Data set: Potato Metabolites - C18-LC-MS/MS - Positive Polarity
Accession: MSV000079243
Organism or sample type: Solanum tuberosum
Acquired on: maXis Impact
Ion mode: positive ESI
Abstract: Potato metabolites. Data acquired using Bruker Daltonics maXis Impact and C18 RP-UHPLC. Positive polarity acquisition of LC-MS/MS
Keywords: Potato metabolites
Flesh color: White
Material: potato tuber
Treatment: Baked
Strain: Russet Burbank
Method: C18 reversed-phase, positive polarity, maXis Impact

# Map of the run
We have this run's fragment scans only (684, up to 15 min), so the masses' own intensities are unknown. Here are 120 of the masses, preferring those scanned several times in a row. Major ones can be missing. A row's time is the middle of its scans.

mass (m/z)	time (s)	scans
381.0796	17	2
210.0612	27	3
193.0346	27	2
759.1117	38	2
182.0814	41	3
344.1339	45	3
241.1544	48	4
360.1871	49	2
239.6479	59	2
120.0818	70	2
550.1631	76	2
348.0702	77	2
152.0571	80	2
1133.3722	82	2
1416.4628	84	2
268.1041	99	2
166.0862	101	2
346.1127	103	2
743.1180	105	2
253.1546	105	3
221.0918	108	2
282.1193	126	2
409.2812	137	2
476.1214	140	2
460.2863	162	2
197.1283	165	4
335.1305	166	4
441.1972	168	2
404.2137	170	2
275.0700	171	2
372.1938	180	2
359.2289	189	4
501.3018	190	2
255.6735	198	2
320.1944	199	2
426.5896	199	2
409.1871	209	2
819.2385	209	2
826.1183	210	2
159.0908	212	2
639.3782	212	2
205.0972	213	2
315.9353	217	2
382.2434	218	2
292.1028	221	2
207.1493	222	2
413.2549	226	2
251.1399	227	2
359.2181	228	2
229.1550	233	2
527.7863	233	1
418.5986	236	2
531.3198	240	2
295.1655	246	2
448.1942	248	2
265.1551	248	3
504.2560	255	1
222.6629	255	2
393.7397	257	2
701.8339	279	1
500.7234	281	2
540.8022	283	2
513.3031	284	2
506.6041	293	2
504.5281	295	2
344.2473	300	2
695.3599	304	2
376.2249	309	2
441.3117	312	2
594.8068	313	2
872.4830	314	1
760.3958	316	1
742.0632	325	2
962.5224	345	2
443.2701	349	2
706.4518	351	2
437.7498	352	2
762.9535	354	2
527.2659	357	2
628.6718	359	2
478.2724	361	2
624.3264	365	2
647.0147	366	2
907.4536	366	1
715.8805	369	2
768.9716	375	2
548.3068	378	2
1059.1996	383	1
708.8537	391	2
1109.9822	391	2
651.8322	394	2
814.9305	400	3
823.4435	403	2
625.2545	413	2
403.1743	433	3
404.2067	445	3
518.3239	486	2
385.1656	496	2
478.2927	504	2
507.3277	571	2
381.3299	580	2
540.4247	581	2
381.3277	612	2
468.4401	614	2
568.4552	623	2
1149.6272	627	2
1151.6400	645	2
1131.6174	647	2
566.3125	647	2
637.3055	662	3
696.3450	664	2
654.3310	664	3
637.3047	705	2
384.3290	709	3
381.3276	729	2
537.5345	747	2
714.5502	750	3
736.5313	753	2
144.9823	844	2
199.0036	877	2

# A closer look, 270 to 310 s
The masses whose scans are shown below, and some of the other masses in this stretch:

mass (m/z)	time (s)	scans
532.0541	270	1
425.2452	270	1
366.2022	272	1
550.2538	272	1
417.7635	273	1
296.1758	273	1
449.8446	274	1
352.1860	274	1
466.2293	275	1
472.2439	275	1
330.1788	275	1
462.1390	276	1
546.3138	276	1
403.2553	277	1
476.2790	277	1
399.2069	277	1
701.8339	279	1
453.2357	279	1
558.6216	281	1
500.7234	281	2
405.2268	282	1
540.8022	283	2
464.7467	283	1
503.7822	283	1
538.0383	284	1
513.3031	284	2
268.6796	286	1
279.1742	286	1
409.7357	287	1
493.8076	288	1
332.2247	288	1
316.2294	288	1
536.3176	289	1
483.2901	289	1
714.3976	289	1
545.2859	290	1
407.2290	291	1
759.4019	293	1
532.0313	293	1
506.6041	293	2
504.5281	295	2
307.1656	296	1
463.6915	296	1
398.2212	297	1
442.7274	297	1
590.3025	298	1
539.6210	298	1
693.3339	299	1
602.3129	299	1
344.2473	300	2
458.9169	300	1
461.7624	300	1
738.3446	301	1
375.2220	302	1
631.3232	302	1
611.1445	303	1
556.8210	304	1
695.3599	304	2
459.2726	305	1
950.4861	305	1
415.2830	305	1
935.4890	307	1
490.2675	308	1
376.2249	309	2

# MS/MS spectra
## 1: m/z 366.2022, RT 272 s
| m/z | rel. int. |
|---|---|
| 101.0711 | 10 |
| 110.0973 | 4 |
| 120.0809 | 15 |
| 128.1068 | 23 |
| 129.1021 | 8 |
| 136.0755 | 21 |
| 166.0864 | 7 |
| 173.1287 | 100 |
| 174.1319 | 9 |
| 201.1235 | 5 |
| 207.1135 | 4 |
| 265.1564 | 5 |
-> Peaks explained: 173.1287 C8H17N2O2+, 136.0755 C8H10NO+, 128.1068 C7H14NO+. Tentatively Thr-Val-Phe, CC(C)C(NC(=O)C(N)C(C)O)C(=O)NC(Cc1ccccc1)C(=O)O or a related isomer (C18H27N3O5, [M+H]+). Likely class: Polypeptides.

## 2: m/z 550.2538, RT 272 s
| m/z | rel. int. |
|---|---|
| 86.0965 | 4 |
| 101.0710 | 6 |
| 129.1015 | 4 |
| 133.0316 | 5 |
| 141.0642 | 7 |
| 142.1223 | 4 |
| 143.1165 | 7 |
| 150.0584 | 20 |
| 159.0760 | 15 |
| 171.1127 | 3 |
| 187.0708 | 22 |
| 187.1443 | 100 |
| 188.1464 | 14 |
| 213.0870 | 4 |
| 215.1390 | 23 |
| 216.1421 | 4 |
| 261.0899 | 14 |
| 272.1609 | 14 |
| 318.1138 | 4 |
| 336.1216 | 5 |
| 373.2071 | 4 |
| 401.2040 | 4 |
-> Assigned product ions: 215.1390 C10H19N2O3+, 187.1443 C9H19N2O2+. Likely formula C22H39N5O9S ([M+H]+, ion C22H40N5O9S+).

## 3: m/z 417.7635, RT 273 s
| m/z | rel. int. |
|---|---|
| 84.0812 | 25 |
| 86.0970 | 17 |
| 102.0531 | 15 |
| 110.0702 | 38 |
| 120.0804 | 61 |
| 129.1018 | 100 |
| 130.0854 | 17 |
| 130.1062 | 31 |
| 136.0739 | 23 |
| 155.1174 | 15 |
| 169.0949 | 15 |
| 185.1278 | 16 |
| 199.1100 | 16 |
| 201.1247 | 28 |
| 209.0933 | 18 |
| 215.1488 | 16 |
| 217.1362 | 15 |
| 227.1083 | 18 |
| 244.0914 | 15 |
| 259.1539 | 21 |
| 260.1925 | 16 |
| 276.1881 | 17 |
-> Small ions: 86.0970 C5H12N+, 84.0812 C5H10N+. Often a marker: 86.0970 (leucine or isoleucine immonium), 84.0812 (lysine or pipecolate immonium); isomers are possible.

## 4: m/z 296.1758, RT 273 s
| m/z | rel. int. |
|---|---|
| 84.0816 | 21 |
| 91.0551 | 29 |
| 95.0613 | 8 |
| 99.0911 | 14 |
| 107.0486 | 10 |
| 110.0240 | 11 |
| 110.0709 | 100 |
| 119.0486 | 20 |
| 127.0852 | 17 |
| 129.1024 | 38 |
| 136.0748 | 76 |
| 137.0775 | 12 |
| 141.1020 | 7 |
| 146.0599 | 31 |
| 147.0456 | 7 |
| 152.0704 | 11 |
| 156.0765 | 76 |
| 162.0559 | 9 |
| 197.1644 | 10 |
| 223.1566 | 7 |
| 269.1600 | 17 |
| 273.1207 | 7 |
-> Small ions: 99.0911 C5H11N2+, 95.0613 C5H7N2+, 91.0551 C7H7+, 84.0816 C5H10N+. Often a marker: 91.0551 (benzyl or tropylium), 84.0816 (lysine or pipecolate immonium); isomers are possible.

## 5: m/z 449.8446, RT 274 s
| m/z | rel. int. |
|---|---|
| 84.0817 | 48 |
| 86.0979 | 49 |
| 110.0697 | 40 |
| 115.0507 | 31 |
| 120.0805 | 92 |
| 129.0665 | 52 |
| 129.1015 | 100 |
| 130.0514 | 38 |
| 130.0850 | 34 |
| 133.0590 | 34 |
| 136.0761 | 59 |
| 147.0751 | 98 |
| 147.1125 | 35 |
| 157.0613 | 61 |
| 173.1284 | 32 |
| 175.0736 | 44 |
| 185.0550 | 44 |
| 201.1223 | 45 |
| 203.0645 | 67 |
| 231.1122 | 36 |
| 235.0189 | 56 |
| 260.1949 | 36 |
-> Small ions: 147.1125 C6H15N2O2+, 136.0761 C8H10NO+, 84.0817 C5H10N+. Often a marker: 136.0761 (tyrosine immonium), 84.0817 (lysine or pipecolate immonium); isomers are possible.

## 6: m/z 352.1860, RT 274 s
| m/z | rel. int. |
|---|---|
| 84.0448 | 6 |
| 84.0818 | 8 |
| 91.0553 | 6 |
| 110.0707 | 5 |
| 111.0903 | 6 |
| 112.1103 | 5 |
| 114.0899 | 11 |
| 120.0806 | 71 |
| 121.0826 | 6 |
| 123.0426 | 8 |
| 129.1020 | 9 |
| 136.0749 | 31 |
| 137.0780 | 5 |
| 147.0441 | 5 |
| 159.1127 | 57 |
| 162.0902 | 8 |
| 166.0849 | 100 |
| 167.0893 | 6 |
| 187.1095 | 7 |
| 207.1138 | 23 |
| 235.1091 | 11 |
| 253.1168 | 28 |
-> Assigned ions: 253.1168 C12H17N2O4+, 159.1127 C7H15N2O2+, 136.0749 C8H10NO+. The ion is C17H26N3O5+. Likely class: Polypeptides.

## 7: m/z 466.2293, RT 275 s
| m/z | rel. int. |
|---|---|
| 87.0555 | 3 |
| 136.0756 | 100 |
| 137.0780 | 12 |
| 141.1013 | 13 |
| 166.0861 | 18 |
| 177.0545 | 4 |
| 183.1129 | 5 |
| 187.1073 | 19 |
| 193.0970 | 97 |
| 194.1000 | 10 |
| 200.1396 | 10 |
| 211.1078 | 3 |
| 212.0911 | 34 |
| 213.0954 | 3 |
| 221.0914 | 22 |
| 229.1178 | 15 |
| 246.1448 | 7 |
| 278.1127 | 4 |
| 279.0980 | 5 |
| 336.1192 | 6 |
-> Assigned ions: 221.0914 C11H13N2O3+, 212.0911 C10H14NO4+, 193.0970 C10H13N2O2+, 136.0756 C8H10NO+. Likely formula C21H31N5O7 ([M+H]+, ion C21H32N5O7+). Likely class: Polypeptides.
Ranked candidates for C21H31N5O7 [M+H]+:
CC(C)CC(NC(=O)C(CC(N)=O)NC(=O)C(Cc1ccc(O)cc1)NC(=O)CN)C(=O)O (in silico): 0.08
CCC(C)C(NC(=O)C(CC(N)=O)NC(=O)C(Cc1ccc(O)cc1)NC(=O)CN)C(=O)O (in silico): 0.03
not listed: 0.89

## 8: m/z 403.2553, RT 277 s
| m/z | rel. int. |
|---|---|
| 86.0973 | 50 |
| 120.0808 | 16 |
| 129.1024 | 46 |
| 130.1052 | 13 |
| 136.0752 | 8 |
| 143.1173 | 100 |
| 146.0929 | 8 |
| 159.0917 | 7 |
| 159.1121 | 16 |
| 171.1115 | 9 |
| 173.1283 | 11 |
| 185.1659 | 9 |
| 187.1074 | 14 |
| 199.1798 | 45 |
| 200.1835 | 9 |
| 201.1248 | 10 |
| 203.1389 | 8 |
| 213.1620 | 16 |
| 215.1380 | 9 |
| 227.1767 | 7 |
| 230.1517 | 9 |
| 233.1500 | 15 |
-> Likely formula C18H34N4O6 ([M+H]+, ion C18H35N4O6+). A better scan would help confirm this.

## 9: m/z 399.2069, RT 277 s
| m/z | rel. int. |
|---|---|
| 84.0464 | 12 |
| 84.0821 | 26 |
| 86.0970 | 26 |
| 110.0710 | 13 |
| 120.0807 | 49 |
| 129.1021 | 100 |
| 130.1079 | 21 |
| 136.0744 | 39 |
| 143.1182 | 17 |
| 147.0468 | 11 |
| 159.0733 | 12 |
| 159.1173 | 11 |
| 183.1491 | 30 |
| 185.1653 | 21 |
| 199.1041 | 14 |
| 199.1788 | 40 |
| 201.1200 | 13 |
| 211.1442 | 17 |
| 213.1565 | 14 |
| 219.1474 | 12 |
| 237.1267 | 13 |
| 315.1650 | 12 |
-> Small ions: 159.1173 C12H15+, 86.0970 C5H12N+. Often a marker: 86.0970 (leucine or isoleucine immonium); isomers are possible.

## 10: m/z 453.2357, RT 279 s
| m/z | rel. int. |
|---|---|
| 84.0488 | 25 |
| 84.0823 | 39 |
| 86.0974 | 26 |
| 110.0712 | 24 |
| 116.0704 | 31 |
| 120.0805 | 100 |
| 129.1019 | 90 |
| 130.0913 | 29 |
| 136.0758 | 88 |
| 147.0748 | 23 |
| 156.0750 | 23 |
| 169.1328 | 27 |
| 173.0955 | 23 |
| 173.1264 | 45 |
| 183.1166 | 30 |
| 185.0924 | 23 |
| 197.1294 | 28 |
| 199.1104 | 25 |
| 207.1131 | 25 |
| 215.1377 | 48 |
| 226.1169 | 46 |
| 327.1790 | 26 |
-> Assigned product ions: 226.1169 C10H16N3O3+, 215.1377 C10H19N2O3+, 136.0758 C8H10NO+, 116.0704 C5H10NO2+. Best ion formula, uncertain: C21H33N4O7+.

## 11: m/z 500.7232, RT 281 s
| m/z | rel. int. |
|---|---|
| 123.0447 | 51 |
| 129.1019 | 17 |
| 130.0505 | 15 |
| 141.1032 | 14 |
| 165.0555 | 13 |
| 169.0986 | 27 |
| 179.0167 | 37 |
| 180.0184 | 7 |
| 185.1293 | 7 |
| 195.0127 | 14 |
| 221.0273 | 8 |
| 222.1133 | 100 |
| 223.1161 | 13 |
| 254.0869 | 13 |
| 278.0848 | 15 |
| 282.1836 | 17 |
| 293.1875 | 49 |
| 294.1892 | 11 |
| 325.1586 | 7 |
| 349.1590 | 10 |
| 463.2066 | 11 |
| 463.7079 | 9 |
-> Small ions: 141.1032 C7H13N2O+, 130.0505 C5H8NO3+, 123.0447 C7H7O2+.

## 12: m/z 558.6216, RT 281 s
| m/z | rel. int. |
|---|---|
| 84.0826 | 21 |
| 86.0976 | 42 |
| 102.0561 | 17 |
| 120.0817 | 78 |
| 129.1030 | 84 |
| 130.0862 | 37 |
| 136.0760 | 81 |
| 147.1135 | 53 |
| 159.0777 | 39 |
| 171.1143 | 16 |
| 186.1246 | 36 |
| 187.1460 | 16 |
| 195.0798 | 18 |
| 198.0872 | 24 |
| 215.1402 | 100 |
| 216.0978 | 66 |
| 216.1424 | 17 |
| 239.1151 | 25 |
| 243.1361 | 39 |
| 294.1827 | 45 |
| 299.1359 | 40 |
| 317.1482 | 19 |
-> Small ions: 102.0561 C4H8NO2+.

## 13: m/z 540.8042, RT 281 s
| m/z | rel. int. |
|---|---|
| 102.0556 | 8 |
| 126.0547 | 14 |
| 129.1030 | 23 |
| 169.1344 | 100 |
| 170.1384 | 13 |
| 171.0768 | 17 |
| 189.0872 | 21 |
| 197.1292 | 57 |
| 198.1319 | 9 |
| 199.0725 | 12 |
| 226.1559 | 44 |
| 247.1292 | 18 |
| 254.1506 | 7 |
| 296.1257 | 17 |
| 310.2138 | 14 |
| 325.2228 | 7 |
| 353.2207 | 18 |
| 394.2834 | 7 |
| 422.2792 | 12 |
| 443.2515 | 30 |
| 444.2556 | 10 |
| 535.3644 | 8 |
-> Small ions: 169.1344 C9H17N2O+, 102.0556 C4H8NO2+.

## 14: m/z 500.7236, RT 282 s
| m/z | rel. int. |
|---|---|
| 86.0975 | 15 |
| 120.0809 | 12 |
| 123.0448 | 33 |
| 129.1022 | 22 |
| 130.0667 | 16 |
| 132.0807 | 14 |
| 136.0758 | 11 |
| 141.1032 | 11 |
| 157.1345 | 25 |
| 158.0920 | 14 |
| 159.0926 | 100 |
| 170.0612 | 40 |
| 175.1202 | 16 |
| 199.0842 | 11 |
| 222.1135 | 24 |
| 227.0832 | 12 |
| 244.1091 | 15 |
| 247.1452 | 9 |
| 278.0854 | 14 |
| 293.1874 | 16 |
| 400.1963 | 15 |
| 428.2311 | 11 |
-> Small ions: 157.1345 C8H17N2O+, 141.1032 C7H13N2O+, 132.0807 C9H10N+, 123.0448 C7H7O2+, 86.0975 C5H12N+.

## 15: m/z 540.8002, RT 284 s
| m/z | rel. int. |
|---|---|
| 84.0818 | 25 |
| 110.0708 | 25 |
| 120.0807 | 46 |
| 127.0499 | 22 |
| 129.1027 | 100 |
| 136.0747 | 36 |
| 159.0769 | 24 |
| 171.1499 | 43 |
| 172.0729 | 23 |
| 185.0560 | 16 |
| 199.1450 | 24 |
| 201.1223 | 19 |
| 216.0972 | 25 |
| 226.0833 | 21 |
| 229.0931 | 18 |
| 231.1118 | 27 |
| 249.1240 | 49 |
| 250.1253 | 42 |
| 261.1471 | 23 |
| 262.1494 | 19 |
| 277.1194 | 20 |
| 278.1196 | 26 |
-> Small ions: 171.1499 C9H19N2O+, 127.0499 C5H7N2O2+, 84.0818 C5H10N+. Often a marker: 84.0818 (lysine or pipecolate immonium); isomers are possible.

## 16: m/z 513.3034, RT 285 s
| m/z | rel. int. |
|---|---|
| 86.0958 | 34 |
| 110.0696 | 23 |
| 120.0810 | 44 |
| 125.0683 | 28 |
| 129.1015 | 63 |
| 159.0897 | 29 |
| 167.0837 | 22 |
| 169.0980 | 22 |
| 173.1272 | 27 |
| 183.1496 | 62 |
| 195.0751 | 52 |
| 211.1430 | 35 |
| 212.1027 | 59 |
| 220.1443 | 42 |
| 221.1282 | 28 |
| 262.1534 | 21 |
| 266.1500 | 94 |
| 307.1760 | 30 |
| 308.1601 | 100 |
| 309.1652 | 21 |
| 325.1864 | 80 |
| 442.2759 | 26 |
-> Likely formula C23H40N6O7 ([M+H]+, ion C23H41N6O7+). A better scan would help confirm this.

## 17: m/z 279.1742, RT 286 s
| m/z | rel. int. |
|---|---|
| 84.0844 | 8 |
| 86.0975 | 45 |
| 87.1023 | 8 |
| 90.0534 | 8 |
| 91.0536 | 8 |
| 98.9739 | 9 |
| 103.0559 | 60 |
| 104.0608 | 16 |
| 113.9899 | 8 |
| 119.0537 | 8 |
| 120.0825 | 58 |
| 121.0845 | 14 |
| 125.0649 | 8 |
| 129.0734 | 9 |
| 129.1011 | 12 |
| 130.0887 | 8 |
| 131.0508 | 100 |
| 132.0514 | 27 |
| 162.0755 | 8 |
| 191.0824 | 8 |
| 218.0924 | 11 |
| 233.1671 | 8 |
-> Small ions: 91.0536 C7H7+, 86.0975 C5H12N+. Often a marker: 86.0975 (leucine or isoleucine immonium); isomers are possible.

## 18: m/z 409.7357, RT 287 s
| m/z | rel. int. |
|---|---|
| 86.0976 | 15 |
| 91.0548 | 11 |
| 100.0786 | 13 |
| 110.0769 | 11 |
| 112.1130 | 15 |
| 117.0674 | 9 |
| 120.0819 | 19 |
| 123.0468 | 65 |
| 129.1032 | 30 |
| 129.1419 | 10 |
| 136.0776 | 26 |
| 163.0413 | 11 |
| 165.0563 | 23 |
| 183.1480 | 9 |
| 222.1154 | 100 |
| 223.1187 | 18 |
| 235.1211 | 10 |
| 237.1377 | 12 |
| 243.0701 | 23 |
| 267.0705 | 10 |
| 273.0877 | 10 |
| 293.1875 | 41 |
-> Small ions: 112.1130 C7H14N+, 91.0548 C7H7+.

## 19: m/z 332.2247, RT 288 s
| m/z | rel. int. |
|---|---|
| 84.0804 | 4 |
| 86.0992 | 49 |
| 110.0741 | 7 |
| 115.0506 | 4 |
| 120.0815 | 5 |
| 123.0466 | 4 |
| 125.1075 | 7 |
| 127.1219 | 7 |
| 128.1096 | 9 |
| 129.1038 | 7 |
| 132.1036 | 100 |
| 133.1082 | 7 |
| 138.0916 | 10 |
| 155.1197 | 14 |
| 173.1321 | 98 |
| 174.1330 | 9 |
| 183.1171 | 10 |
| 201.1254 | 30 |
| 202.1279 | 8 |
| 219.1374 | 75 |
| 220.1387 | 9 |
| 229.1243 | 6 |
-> Best ion formula, uncertain: C20H30NO3+. A better scan would help confirm this.

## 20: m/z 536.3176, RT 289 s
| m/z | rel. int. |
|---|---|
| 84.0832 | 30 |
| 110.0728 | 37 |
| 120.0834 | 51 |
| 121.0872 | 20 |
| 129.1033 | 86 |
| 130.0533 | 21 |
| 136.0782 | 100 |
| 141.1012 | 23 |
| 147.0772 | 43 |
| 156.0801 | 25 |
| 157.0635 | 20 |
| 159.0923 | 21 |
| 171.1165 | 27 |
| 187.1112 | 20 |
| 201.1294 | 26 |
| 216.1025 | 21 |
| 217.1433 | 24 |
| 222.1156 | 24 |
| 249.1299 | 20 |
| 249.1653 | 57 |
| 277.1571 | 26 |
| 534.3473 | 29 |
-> Small ions: 171.1165 C13H15+, 156.0801 C11H10N+.

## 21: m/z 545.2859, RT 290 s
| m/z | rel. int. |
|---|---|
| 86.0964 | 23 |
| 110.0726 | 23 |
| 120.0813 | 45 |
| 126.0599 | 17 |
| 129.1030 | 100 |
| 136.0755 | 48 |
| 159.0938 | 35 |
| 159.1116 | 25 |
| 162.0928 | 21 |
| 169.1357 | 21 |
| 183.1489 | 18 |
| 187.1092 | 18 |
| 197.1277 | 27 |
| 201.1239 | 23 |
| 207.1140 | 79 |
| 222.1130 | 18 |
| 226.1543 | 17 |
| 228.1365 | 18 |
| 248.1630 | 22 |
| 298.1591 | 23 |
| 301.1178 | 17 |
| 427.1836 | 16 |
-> Small ions: 86.0964 C5H12N+. Often a marker: 86.0964 (leucine or isoleucine immonium); isomers are possible.

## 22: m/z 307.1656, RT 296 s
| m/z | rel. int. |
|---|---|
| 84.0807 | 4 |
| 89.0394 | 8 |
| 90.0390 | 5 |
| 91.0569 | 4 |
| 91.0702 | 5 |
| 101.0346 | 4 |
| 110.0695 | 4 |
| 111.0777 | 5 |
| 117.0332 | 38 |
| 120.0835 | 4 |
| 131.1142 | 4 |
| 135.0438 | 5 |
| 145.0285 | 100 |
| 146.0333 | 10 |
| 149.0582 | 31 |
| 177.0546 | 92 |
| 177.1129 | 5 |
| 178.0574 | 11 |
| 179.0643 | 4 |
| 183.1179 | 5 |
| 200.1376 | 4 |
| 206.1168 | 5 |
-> Fragment formulas: 177.0546 C10H9O3+, 145.0285 C9H5O2+, 117.0332 C8H5O+, 89.0394 C7H5+. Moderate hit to N-(4-acetamidobutyl)-3-(4-hydroxy-3-methoxyphenyl)prop-2-enamide, COc1cc(C=CC(=O)NCCCCNC(C)=O)ccc1O; C16H22N2O4 as [M+H]+. The formula is firmer than the structure. Belongs to Cinnamic acids and derivatives.

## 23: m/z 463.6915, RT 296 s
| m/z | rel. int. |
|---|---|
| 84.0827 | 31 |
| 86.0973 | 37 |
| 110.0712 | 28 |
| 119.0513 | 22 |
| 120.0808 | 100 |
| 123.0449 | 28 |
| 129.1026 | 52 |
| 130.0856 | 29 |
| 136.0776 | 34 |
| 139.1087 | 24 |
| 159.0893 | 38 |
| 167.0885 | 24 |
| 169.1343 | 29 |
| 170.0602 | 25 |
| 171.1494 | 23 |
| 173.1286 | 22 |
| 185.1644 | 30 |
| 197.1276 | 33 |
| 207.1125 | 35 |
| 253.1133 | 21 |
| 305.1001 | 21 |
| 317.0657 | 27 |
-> Small ions: 169.1343 C9H17N2O+, 123.0449 C7H7O2+, 86.0973 C5H12N+. Often a marker: 86.0973 (leucine or isoleucine immonium); isomers are possible.

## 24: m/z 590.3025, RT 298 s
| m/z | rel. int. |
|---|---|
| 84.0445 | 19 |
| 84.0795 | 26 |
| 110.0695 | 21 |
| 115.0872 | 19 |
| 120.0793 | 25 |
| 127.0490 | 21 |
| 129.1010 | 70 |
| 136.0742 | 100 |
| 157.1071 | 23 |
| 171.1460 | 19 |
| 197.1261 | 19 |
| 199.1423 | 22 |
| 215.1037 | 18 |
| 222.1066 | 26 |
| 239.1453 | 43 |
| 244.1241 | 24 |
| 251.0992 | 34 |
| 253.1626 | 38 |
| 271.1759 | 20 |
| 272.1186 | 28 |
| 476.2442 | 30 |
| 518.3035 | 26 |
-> Small ions: 115.0872 C5H11N2O+, 84.0445 C4H6NO+. Often a marker: 84.0445 (glutamate or glutamine fragment); isomers are possible.

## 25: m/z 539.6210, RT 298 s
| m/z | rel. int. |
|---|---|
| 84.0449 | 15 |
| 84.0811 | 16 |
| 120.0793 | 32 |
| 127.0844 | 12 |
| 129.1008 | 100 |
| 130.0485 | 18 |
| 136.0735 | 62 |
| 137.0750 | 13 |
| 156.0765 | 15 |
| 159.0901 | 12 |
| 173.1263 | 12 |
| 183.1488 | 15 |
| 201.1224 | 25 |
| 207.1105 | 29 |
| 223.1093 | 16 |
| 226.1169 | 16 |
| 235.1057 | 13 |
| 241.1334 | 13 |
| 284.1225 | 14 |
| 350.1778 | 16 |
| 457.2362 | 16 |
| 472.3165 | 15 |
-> Small ions: 84.0811 C5H10N+, 84.0449 C4H6NO+. Often a marker: 84.0811 (lysine or pipecolate immonium); isomers are possible.

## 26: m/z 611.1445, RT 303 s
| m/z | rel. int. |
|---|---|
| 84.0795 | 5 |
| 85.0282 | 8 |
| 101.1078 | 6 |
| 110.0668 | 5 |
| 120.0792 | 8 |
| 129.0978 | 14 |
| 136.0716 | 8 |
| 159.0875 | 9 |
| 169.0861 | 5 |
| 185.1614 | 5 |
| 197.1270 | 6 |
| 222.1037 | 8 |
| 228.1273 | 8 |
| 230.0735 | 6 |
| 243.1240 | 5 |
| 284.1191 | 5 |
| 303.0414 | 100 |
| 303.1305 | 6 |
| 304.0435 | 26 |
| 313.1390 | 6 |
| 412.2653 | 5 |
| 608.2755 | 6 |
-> Small ions: 101.1078 C5H13N2+, 85.0282 C4H5O2+.

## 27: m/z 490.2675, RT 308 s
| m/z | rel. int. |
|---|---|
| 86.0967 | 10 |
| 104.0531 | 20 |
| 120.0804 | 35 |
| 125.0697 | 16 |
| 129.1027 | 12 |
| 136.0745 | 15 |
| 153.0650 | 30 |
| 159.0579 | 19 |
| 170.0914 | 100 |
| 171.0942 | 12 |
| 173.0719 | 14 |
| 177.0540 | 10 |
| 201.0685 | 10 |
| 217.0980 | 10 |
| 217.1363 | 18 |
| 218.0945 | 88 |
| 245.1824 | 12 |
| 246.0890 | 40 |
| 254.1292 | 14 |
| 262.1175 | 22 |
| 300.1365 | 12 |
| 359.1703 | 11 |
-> Best ion formula, uncertain: C24H36N5O6+. The call may need more than this one scan.

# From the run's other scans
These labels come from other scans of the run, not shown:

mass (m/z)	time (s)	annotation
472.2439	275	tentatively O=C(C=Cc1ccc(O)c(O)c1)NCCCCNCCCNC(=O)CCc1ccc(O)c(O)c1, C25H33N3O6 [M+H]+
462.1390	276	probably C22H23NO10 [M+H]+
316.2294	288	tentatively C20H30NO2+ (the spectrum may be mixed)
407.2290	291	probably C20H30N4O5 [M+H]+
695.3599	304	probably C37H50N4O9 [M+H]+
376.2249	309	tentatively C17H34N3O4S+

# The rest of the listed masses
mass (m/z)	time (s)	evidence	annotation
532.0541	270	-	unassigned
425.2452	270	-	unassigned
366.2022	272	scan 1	tentatively Thr-Val-Phe or an isomer, C18H27N3O5 [M+H]+
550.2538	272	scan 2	probably C22H39N5O9S [M+H]+
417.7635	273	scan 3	unassigned
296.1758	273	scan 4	unassigned
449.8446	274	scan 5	unassigned
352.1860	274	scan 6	C17H26N3O5+
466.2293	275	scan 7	probably C21H31N5O7 [M+H]+
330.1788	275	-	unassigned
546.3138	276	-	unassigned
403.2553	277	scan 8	probably C18H34N4O6 [M+H]+
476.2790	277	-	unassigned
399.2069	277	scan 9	unassigned
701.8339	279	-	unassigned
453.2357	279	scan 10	tentatively C21H33N4O7+
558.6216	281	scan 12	unassigned
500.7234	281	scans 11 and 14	unassigned
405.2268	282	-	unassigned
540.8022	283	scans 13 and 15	unassigned
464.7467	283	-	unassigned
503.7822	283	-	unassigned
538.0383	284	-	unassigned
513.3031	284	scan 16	probably C23H40N6O7 [M+H]+
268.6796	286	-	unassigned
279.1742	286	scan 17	unassigned
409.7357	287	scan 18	unassigned
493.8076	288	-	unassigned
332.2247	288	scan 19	tentatively C20H30NO3+
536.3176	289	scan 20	unassigned
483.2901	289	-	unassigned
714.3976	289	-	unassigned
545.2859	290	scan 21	unassigned
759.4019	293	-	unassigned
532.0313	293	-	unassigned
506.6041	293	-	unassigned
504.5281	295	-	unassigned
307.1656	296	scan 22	tentatively N-(4-acetamidobutyl)-3-(4-hydroxy-3-methoxyphenyl)prop-2-enamide or an isomer, C16H22N2O4 [M+H]+
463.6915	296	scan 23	unassigned
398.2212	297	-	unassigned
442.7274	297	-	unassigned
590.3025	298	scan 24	unassigned
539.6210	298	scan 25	unassigned
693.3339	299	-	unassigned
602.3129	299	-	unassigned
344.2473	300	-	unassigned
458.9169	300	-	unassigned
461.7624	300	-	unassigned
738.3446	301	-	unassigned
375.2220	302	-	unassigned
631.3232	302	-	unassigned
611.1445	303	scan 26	unassigned
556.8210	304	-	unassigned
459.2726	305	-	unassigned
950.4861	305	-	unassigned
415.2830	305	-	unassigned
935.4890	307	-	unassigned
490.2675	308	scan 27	tentatively C24H36N5O6+